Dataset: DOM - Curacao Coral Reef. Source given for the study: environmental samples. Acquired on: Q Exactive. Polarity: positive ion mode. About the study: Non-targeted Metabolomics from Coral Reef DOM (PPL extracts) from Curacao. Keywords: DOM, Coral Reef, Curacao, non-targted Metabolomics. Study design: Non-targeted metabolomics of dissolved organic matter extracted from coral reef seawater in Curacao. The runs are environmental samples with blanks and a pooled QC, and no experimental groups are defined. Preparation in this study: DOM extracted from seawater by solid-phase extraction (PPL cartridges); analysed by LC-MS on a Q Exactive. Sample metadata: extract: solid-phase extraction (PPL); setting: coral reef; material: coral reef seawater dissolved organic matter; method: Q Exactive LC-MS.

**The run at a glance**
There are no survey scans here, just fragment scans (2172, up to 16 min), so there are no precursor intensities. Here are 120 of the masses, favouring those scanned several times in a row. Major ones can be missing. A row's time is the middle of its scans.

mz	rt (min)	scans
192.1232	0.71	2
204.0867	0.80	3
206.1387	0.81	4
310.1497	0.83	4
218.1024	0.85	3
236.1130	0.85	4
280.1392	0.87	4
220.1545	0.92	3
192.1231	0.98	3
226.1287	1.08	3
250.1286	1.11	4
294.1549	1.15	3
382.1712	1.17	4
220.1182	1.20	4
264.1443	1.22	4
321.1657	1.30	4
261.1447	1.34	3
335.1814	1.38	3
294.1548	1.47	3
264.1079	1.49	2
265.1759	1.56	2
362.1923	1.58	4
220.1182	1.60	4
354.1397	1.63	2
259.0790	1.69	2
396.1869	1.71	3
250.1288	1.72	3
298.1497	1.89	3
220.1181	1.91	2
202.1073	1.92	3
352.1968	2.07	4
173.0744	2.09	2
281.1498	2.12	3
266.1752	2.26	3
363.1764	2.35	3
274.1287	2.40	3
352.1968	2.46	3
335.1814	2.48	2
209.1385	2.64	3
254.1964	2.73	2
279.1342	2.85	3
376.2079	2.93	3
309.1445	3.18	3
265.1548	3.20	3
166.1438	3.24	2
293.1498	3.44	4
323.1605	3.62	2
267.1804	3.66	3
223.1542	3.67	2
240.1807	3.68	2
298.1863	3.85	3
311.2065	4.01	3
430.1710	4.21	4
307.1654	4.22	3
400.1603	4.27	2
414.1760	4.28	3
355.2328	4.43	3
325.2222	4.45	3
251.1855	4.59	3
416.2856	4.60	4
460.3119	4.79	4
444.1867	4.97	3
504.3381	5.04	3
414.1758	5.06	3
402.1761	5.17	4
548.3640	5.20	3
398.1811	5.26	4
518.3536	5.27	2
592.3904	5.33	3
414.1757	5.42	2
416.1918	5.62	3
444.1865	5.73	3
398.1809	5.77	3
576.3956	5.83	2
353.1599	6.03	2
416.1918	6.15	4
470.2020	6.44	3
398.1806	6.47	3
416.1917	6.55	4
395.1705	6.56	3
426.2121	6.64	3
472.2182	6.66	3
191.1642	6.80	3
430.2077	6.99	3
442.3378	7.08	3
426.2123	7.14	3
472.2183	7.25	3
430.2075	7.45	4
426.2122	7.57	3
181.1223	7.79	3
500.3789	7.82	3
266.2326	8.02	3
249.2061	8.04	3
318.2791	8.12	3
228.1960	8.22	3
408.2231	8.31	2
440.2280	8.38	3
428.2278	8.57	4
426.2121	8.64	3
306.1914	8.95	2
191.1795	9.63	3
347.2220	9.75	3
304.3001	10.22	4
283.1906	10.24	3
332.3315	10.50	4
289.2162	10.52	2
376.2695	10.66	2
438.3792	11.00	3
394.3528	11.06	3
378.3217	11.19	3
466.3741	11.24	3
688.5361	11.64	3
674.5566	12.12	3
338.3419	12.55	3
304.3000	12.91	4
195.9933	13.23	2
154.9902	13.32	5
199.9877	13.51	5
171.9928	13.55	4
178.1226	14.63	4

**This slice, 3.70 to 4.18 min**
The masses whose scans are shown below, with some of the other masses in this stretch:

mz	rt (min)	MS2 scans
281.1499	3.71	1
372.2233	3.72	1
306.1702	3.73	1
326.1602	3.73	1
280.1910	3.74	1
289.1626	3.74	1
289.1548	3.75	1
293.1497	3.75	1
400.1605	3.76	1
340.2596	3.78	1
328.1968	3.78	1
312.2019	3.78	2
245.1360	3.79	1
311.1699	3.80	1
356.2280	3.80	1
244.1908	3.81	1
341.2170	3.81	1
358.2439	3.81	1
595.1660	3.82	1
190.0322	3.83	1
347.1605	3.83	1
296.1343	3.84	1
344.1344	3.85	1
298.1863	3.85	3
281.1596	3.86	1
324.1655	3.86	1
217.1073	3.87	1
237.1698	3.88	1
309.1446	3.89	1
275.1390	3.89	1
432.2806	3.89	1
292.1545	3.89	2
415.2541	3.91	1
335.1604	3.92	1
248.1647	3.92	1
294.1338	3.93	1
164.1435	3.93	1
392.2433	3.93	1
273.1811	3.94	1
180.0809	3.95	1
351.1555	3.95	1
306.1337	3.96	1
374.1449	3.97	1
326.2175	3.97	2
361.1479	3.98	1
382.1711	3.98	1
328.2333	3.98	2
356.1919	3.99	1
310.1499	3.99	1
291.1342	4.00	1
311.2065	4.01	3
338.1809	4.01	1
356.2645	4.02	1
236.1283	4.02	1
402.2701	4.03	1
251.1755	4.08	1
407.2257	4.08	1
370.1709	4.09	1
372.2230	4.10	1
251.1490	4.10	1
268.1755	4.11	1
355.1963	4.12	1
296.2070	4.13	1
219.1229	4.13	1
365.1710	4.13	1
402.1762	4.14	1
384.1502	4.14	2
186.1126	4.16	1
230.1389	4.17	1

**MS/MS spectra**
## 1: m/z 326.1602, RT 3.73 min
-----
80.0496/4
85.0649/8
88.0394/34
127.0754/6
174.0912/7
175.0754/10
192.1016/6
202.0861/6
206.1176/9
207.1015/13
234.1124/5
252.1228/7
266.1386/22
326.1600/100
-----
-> Composition C16H24NO6+; not identified further.
Annotated peaks:
80.0496 C5H6N+
85.0649 C5H9O+
88.0394 C3H6NO2+
127.0754 C7H11O2+
174.0912 C11H12NO+
175.0754 C11H11O2+
192.1016 C11H14NO2+
206.1176 C12H16NO2+
207.1015 C12H15O3+
234.1124 C13H16NO3+
252.1228 C13H18NO4+
266.1386 C14H20NO4+
326.1600 precursor

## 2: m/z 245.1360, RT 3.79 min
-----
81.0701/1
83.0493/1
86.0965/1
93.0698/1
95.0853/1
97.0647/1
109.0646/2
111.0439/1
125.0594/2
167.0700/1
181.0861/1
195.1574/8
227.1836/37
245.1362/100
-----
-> Composition C10H22NaO5+; not identified further. Another ion of the same compound would help confirm this.

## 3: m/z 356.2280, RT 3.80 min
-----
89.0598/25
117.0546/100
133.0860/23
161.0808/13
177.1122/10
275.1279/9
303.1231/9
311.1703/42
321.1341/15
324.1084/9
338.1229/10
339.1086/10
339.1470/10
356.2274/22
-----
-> Ion C15H34NO8+, likely [M+NH4]+ of C15H30O8; structure open.
Annotated peaks:
89.0598 C4H9O2+
117.0546 C5H9O3+
133.0860 C6H13O3+
161.0808 C7H13O4+
177.1122 C8H17O4+
311.1703 C13H27O8+
356.2274 precursor

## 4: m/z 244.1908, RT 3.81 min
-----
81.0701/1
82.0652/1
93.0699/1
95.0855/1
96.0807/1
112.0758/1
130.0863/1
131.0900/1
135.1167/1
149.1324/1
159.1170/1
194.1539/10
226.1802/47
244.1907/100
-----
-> Ion C13H26NO3+, likely [M+H]+ of C13H25NO3; structure open.
Possible structures for C13H25NO3 [M+H]+ (probability):
COC(=O)CCCCCC1CCC(O)C(C)N1 (in silico), p=0.10
none of these, p=0.90
Annotated peaks:
194.1539 C12H20NO+
226.1802 C13H24NO2+
244.1907 precursor

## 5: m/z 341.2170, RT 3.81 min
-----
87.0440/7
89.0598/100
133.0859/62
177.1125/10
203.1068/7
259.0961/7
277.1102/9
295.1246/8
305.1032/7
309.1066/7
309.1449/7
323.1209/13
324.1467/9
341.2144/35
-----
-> Ion C15H33O8+, likely [M+H]+ of C15H32O8; structure open.
Possible structures for C15H32O8 [M+H]+ (probability):
COCCOCCOCCOCCOCCOCCOCCO, p=0.33
OCCCOCCOCCOCCOCCOCCOCCO, p=0.04
none of these, p=0.63
Annotated peaks:
87.0440 C4H7O2+
89.0598 C4H9O2+
133.0859 C6H13O3+
177.1125 C8H17O4+
341.2144 precursor

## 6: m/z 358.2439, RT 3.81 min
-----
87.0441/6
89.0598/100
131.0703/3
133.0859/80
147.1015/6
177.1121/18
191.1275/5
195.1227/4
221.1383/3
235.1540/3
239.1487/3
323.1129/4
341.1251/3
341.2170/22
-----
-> Comes out with scan 5, and together they fit one molecule, C15H32O8, as [M+H]+ there and [M+NH4]+ here. That would make the ion C15H36NO8+.
Annotated peaks:
87.0441 C4H7O2+
89.0598 C4H9O2+
133.0859 C6H13O3+
147.1015 C7H15O3+
177.1121 C8H17O4+
191.1275 C9H19O4+
341.2170 C15H33O8+

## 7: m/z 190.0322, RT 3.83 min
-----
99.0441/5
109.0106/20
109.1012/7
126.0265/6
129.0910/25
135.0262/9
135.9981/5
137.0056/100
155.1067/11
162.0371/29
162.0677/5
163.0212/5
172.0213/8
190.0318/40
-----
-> Composition C10H8NOS+; not identified further.
Possible structures for C10H9NO2S [M+H-H2O]+ (probability):
2-(2-cyanoethylsulfanyl)benzoic acid, N#CCCSc1ccccc1C(=O)O, p=0.09
2-(1-cyanoethylsulfanyl)benzoic acid, CC(C#N)Sc1ccccc1C(=O)O, p=0.03
none of these, p=0.88
Annotated peaks:
109.0106 C6H5S+
135.0262 C8H7S+
137.0056 C7H5OS+
162.0371 C9H8NS+
163.0212 C9H7OS+
172.0213 C10H6NS+
190.0318 precursor

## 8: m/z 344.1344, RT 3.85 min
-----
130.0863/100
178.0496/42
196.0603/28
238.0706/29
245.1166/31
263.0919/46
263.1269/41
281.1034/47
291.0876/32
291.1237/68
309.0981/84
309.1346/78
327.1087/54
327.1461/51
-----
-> Composition C15H22NO8+; not identified further.

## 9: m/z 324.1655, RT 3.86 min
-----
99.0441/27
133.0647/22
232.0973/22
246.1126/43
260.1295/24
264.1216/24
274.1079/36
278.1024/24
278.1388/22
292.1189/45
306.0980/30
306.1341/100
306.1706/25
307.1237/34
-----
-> Ion formula probably C13H26NO8+. The call may need more than this one scan.

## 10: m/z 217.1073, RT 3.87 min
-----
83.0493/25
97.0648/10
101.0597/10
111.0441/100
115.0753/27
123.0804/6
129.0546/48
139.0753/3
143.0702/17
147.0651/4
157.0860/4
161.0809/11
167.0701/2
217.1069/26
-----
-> Composition C10H17O5+; not identified further.
Annotated peaks:
83.0493 C5H7O+
97.0648 C6H9O+
101.0597 C5H9O2+
111.0441 C6H7O2+
115.0753 C6H11O2+
123.0804 C8H11O+
129.0546 C6H9O3+
143.0702 C7H11O3+
161.0809 C7H13O4+
217.1069 precursor

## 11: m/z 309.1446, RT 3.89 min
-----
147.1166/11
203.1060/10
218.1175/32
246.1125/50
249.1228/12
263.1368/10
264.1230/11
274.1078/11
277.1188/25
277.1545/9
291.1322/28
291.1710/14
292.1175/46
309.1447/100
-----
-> Composition C15H21N2O5+; not identified further.
Annotated peaks:
147.1166 C11H15+
203.1060 C13H15O2+
218.1175 C13H16NO2+
246.1125 C14H16NO3+
249.1228 C13H17N2O3+
264.1230 C14H18NO4+
274.1078 C15H16NO4+
277.1188 C14H17N2O4+
292.1175 C15H18NO5+
309.1447 precursor

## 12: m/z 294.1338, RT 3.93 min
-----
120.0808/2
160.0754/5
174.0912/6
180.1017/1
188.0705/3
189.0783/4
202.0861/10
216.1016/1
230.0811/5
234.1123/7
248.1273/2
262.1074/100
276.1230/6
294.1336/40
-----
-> Ion C15H20NO5+, likely [M+H]+ of C15H19NO5; structure open.
Annotated peaks:
160.0754 C10H10NO+
174.0912 C11H12NO+
202.0861 C12H12NO2+
230.0811 C13H12NO3+
234.1123 C13H16NO3+
262.1074 C14H16NO4+
276.1230 C15H18NO4+
294.1336 precursor

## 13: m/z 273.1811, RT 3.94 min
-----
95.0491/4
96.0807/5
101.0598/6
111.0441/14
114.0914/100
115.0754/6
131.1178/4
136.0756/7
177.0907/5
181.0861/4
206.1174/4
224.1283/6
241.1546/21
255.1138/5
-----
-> Ion C13H25N2O4+, likely [M+H]+ of C13H24N2O4; structure open. Class: Fatty Acyls.
Possible structures for C13H24N2O4 [M+H]+ (probability):
NC(=O)CCCCCNC(=O)CCCCCC(=O)O (in silico), p=0.07
COC(=O)CCCCC(=O)NCCCCCC(N)=O (in silico), p=0.05
none of these, p=0.88
Annotated peaks:
95.0491 C6H7O+
96.0807 C6H10N+
101.0598 C5H9O2+
111.0441 C6H7O2+
114.0914 C6H12NO+
115.0754 C6H11O2+
131.1178 C6H15N2O+
136.0756 C8H10NO+
177.0907 C11H13O2+
181.0861 C10H13O3+
206.1174 C12H16NO2+
224.1283 C12H18NO3+
241.1546 C12H21N2O3+

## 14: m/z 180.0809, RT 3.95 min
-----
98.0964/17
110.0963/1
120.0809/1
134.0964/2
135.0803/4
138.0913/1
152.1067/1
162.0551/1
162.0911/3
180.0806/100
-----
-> No confident formula. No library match.

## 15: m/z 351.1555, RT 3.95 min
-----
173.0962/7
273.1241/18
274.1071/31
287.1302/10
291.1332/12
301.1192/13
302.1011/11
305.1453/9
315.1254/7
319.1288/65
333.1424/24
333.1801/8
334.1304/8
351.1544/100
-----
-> Ion formula probably C17H23N2O6+. A better scan would help confirm this.
Annotated peaks:
173.0962 C12H13O+
273.1241 C15H17N2O3+
274.1071 C15H16NO4+
291.1332 C15H19N2O4+
319.1288 C16H19N2O5+
351.1544 precursor

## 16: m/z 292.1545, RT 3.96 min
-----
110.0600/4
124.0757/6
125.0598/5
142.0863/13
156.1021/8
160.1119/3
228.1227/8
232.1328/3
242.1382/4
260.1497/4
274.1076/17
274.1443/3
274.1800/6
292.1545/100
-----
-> Ion formula probably C16H22NO4+.
Annotated peaks:
110.0600 C6H8NO+
124.0757 C7H10NO+
125.0598 C7H9O2+
142.0863 C7H12NO2+
156.1021 C8H14NO2+
160.1119 C11H14N+
228.1227 C11H18NO4+
232.1328 C14H18NO2+
242.1382 C12H20NO4+
274.1443 C16H20NO3+
292.1545 precursor

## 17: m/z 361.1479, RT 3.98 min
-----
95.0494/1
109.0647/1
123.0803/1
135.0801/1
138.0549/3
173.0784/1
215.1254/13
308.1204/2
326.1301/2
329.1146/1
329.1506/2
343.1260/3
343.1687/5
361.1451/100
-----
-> Small ions: 138.0549 C7H8NO2+, 135.0801 C9H11O+, 123.0803 C8H11O+, 109.0647 C7H9O+, 95.0494 C6H7O+. No confident formula. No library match.

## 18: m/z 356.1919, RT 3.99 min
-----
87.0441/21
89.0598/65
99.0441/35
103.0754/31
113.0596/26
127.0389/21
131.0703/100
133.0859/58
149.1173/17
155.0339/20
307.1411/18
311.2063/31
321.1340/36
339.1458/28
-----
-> Ion C14H30NO9+, likely [M+NH4]+ of C14H26O9; structure open. Class: Carboxylic acids and derivatives. A better scan would help confirm this.
Annotated peaks:
87.0441 C4H7O2+
89.0598 C4H9O2+
99.0441 C5H7O2+
103.0754 C5H11O2+
113.0596 C6H9O2+
127.0389 C6H7O3+
131.0703 C6H11O3+
133.0859 C6H13O3+
149.1173 C7H17O3+
155.0339 C7H7O4+

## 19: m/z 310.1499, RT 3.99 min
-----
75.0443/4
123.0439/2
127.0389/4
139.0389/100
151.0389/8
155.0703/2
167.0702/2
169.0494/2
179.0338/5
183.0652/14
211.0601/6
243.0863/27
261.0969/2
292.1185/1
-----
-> Ion C12H24NO8+, likely [M+NH4]+ of C12H20O8; structure open.
Annotated peaks:
127.0389 C6H7O3+
139.0389 C7H7O3+
151.0389 C8H7O3+
179.0338 C9H7O4+
183.0652 C9H11O4+
211.0601 C10H11O5+
243.0863 C11H15O6+

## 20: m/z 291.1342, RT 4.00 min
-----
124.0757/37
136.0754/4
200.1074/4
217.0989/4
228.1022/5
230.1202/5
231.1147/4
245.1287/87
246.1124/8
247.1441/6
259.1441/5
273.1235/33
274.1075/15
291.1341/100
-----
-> Composition C15H19N2O4+; not identified further.
Annotated peaks:
124.0757 C7H10NO+
136.0754 C8H10NO+
200.1074 C13H14NO+
228.1022 C14H14NO2+
245.1287 C14H17N2O2+
246.1124 C14H16NO3+
247.1441 C14H19N2O2+
273.1235 C15H17N2O3+
274.1075 C15H16NO4+
291.1341 precursor

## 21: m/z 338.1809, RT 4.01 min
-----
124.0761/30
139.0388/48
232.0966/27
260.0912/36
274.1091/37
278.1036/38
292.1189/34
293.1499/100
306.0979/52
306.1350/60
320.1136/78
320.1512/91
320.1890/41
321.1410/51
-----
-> Small ions: 124.0761 C7H10NO+. No confident formula. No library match.

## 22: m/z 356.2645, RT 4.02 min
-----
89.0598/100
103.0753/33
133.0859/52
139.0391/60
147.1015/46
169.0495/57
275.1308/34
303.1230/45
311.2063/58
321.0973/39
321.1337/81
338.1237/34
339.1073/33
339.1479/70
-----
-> Ion C16H38NO7+, likely [M+NH4]+ of C16H34O7; structure open.

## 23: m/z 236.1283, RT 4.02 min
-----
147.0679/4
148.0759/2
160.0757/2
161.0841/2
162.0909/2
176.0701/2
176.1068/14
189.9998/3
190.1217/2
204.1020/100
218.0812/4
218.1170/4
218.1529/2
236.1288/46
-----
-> Ion C13H18NO3+, likely [M+H]+ of C13H17NO3; structure open.
Annotated peaks:
176.1068 C11H14NO+
204.1020 C12H14NO2+
218.1170 C13H16NO2+
236.1288 precursor

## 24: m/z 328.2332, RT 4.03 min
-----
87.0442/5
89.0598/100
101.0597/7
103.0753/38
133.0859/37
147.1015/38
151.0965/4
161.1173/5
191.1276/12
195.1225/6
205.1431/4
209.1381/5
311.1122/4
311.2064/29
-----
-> Ion C14H34NO7+, likely [M+NH4]+ of C14H30O7; structure open. Class: Organooxygen compounds.
Possible structures for C14H30O7 [M+NH4]+ (probability):
OCCCOCCOCCOCCOCCOCCCO, p=0.10
OCCCOCCCOCCOCCOCCOCCO (in silico), p=0.05
CC(O)COC(C)COCCOCCOCCOCCO (in silico), p=0.04
none of these, p=0.81
Annotated peaks:
87.0442 C4H7O2+
89.0598 C4H9O2+
101.0597 C5H9O2+
103.0753 C5H11O2+
133.0859 C6H13O3+
147.1015 C7H15O3+
161.1173 C8H17O3+
195.1225 C8H19O5+
209.1381 C9H21O5+
311.2064 C14H31O7+

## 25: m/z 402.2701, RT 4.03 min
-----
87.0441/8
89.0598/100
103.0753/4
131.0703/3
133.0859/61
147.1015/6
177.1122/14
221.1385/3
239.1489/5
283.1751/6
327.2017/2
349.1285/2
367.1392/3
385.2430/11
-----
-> Ion C17H40NO9+, likely [M+NH4]+ of C17H36O9; structure open. Class: Organooxygen compounds.
Annotated peaks:
87.0441 C4H7O2+
89.0598 C4H9O2+
103.0753 C5H11O2+
133.0859 C6H13O3+
147.1015 C7H15O3+
177.1122 C8H17O4+
239.1489 C10H23O6+
283.1751 C12H27O7+
385.2430 C17H37O9+

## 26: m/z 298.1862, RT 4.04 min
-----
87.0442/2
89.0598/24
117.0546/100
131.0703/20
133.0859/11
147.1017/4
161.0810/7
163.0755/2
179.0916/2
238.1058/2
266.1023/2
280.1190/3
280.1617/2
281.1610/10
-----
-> Ion C12H28NO7+, likely [M+NH4]+ of C12H24O7; structure open.
Possible structures for C12H24O7 [M+NH4]+ (probability):
COCCOCCOCCOCCOCC(=O)OC, p=0.14
COC(=O)CCOCCOCCOCCOCCO, p=0.04
none of these, p=0.82
Annotated peaks:
89.0598 C4H9O2+
117.0546 C5H9O3+
131.0703 C6H11O3+
133.0859 C6H13O3+
147.1017 C7H15O3+
161.0810 C7H13O4+

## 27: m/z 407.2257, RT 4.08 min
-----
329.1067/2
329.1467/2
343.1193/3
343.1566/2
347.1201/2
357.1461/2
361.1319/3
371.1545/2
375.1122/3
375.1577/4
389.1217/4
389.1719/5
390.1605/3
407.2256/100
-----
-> Elutes with scan 25, and together they fit one molecule, C17H36O9, as [M+NH4]+ there and [M+Na]+ here. So this ion is probably C17H36NaO9+.

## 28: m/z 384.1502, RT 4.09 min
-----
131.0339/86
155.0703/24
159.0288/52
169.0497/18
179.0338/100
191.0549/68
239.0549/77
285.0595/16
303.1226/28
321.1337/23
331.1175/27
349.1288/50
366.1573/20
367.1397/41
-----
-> Ion C14H26NO11+, likely [M+NH4]+ of C14H22O11; structure open.
Annotated peaks:
131.0339 C5H7O4+
155.0703 C8H11O3+
159.0288 C6H7O5+
169.0497 C8H9O4+
179.0338 C9H7O4+
191.0549 C7H11O6+
239.0549 C11H11O6+
285.0595 C12H13O8+

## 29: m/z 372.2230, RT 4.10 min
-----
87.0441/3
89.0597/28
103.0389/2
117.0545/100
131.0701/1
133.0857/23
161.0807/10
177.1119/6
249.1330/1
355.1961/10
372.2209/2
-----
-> [M+NH4]+ of C15H30O9, probably COC(=O)COCCOCCOCCOCCOCCOCCO. Class: Carboxylic acids and derivatives.
Possible structures for C15H30O9 [M+NH4]+ (probability):
COC(=O)COCCOCCOCCOCCOCCOCCO, p=0.73
O=C(O)CCOCCOCCOCCOCCOCCOCCO, p=0.05
none of these, p=0.22
Annotated peaks:
89.0597 C4H9O2+ (piece *CCOCCO)
117.0545 C5H9O3+
133.0857 C6H13O3+ (piece *CCOCCOCCO)
161.0807 C7H13O4+
177.1119 C8H17O4+ (piece *CCOCCOCCOCCO)
355.1961 C15H31O9+
372.2209 precursor

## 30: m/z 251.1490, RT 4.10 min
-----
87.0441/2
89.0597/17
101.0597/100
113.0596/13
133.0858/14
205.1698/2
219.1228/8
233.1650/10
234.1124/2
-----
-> Ion C11H23O6+, likely [M+H]+ of C11H22O6; structure open. Class: Organooxygen compounds.
Annotated peaks:
89.0597 C4H9O2+
101.0597 C5H9O2+
113.0596 C6H9O2+
133.0858 C6H13O3+
219.1228 C10H19O5+

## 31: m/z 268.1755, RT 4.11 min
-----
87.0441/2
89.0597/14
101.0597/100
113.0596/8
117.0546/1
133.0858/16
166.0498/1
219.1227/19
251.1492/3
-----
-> Elutes with scan 30, and the two masses fit one molecule, C11H22O6, as [M+H]+ there and [M+NH4]+ here. That would make the ion C11H26NO6+.
Annotated peaks:
89.0597 C4H9O2+
101.0597 C5H9O2+
113.0596 C6H9O2+
133.0858 C6H13O3+
219.1227 C10H19O5+

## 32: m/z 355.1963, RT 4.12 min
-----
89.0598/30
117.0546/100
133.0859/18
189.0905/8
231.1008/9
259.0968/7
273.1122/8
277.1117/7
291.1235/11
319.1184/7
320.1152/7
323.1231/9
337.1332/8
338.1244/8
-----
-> Elutes with scan 29, and together they fit one molecule, C15H30O9, as [M+NH4]+ there and [M+H]+ here. Tentatively COC(=O)COCCOCCOCCOCCOCCOCCO or a related isomer (C15H30O9, [M+H]+). Class: Carboxylic acids and derivatives.
Possible structures for C15H30O9 [M+H]+ (probability):
COC(=O)COCCOCCOCCOCCOCCOCCO, p=0.27
none of these, p=0.73
Annotated peaks:
89.0598 C4H9O2+
117.0546 C5H9O3+
133.0859 C6H13O3+
189.0905 C12H13O2+

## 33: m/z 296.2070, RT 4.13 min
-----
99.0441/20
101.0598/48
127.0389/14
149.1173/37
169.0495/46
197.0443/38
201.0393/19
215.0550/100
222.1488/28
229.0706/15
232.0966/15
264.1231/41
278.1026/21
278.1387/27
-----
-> Small ions: 149.1173 C7H17O3+. No confident formula. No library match.

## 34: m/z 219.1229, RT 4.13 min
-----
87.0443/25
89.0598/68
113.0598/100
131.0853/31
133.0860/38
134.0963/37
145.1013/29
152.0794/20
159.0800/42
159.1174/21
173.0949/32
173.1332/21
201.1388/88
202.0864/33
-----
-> Small ions: 134.0963 C9H12N+, 133.0860 C6H13O3+, 113.0598 C6H9O2+, 89.0598 C4H9O2+, 87.0443 C4H7O2+. Commonly read as 133.0860 (polyethylene glycol unit), 89.0598 (polyethylene glycol unit), though other structures fit. No confident formula. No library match.

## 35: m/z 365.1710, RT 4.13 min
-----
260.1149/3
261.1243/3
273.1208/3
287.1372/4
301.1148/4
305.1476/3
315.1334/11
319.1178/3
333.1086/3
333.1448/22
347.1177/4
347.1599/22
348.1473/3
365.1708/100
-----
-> Ion C18H25N2O6+, likely [M+H]+ of C18H24N2O6; structure open.
Annotated peaks:
260.1149 C14H16N2O3+•
273.1208 C12H19NO6+•
287.1372 C13H21NO6+•
315.1334 C17H19N2O4+
319.1178 C17H19O6+
333.1448 C17H21N2O5+
347.1599 C18H23N2O5+
365.1708 precursor

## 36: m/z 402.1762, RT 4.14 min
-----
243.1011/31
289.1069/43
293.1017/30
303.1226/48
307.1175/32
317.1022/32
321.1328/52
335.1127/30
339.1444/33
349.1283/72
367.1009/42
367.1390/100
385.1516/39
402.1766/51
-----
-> Ion C18H28NO9+, likely [M+NH4]+ of C18H24O9; structure open.
Annotated peaks:
243.1011 C15H15O3+
289.1069 C16H17O5+
293.1017 C15H17O6+
303.1226 C17H19O5+
307.1175 C16H19O6+
317.1022 C17H17O6+
321.1328 C17H21O6+
335.1127 C17H19O7+
339.1444 C17H23O7+
349.1283 C18H21O7+
367.1390 C18H23O8+
402.1766 precursor

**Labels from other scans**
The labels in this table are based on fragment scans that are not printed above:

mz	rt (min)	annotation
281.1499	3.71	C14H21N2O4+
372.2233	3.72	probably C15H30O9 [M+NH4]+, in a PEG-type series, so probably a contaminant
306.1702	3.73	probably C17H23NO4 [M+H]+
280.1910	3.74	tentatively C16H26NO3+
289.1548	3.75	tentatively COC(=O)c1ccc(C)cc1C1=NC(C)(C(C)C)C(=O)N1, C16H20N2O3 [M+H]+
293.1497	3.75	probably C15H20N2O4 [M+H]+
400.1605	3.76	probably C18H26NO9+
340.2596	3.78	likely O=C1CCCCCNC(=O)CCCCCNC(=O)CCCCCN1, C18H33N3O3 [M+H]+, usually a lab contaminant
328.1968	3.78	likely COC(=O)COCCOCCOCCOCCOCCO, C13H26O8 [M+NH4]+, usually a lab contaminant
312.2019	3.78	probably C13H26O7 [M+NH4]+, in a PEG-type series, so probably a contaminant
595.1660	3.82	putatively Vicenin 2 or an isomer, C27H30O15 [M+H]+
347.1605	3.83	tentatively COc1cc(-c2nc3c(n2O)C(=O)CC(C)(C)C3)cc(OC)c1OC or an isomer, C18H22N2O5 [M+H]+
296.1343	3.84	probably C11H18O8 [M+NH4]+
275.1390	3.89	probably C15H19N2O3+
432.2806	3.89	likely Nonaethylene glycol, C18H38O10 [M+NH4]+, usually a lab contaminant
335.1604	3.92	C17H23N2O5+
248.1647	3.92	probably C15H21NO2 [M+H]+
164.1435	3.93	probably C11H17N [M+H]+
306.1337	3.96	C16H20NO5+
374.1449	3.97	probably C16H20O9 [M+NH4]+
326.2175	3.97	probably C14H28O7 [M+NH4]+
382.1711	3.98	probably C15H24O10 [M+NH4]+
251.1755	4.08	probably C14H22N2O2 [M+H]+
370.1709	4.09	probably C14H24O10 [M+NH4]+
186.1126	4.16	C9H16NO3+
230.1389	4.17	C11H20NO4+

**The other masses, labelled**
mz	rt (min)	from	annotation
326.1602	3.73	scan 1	C16H24NO6+
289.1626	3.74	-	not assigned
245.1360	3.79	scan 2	probably C10H22NaO5+
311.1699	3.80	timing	probably [M+H]+ of the molecule that gives 328.1968 (likely COC(=O)COCCOCCOCCOCCOCCO), usually a lab contaminant
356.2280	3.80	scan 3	probably C15H30O8 [M+NH4]+, in a PEG-type series, so probably a contaminant
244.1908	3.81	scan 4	probably C13H25NO3 [M+H]+
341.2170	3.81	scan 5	probably C15H32O8 [M+H]+
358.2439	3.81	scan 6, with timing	probably [M+NH4]+ of the molecule that gives 341.2170 (C15H32O8)
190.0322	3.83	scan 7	C10H8NOS+
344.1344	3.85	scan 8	probably C15H22NO8+
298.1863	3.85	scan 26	probably C12H24O7 [M+NH4]+
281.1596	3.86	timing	probably [M+H]+ of the molecule that gives 298.1863 (C12H24O7)
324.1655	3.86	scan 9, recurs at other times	tentatively C13H26NO8+ (perhaps background, or a peak's tail)
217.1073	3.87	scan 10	C10H17O5+
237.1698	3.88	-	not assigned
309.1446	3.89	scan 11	C15H21N2O5+
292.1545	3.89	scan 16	tentatively C16H22NO4+
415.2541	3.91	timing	probably [M+H]+ of the molecule that gives 432.2806 (likely Nonaethylene glycol), usually a lab contaminant
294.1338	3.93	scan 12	probably C15H19NO5 [M+H]+
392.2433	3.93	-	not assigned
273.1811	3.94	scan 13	probably C13H24N2O4 [M+H]+
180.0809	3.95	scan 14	not assigned
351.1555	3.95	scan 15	tentatively C17H23N2O6+
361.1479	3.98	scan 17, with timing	probably [M+Na]+ of the molecule that gives 356.1919 (C14H26O9)
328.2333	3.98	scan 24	probably C14H30O7 [M+NH4]+, in a PEG-type series, so probably a contaminant
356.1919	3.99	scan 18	probably C14H26O9 [M+NH4]+
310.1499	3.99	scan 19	probably C12H20O8 [M+NH4]+
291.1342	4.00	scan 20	C15H19N2O4+
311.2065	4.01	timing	probably [M+H]+ of the molecule that gives 328.2333 (C14H30O7), in a PEG-type series, so probably a contaminant
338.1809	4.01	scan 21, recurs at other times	not assigned (perhaps background, or a peak's tail)
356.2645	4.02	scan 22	probably C16H34O7 [M+NH4]+
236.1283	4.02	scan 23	probably C13H17NO3 [M+H]+
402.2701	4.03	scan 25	probably C17H36O9 [M+NH4]+, in a PEG-type series, so probably a contaminant
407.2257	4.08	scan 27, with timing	probably [M+Na]+ of the molecule that gives 402.2701 (C17H36O9), in a PEG-type series, so probably a contaminant
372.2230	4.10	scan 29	likely COC(=O)COCCOCCOCCOCCOCCOCCO, C15H30O9 [M+NH4]+, usually a lab contaminant
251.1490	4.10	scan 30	probably C11H22O6 [M+H]+
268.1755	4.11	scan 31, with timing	probably [M+NH4]+ of the molecule that gives 251.1490 (C11H22O6)
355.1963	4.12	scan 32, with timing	probably [M+H]+ of the molecule that gives 372.2230 (likely COC(=O)COCCOCCOCCOCCOCCOCCO), usually a lab contaminant
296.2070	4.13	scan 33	not assigned
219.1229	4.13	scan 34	not assigned
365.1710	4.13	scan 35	probably C18H24N2O6 [M+H]+
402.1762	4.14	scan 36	probably C18H24O9 [M+NH4]+
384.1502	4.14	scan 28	probably C14H22O11 [M+NH4]+

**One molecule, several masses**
- At 3.78 min, 2 masses probably come from one molecule, likely COC(=O)COCCOCCOCCOCCOCCO (C13H26O8), usually a lab contaminant: 328.1968 [M+NH4]+ and 311.1699 [M+H]+.
- At 3.81 min, 2 masses probably come from one molecule, C15H32O8: 341.2170 [M+H]+ and 358.2439 [M+NH4]+.
- At 3.85 min, 2 masses probably come from one molecule, C12H24O7: 298.1863 [M+NH4]+ and 281.1596 [M+H]+.
- At 3.89 min, 2 masses probably come from one molecule, likely Nonaethylene glycol (C18H38O10), usually a lab contaminant: 432.2806 [M+NH4]+ and 415.2541 [M+H]+.
- At 3.98 min, 2 masses probably come from one molecule, C14H30O7, in a PEG-type series, so probably a contaminant: 328.2333 [M+NH4]+ and 311.2065 [M+H]+.
- At 3.99 min, 2 masses probably come from one molecule, C14H26O9: 356.1919 [M+NH4]+ and 361.1479 [M+Na]+.
- At 4.03 min, 2 masses probably come from one molecule, C17H36O9, in a PEG-type series, so probably a contaminant: 402.2701 [M+NH4]+ and 407.2257 [M+Na]+.
- At 4.10 min, 2 masses probably come from one molecule, likely COC(=O)COCCOCCOCCOCCOCCOCCO (C15H30O9), usually a lab contaminant: 372.2230 [M+NH4]+ and 355.1963 [M+H]+.
- At 4.10 min, 2 masses probably come from one molecule, C11H22O6: 251.1490 [M+H]+ and 268.1755 [M+NH4]+.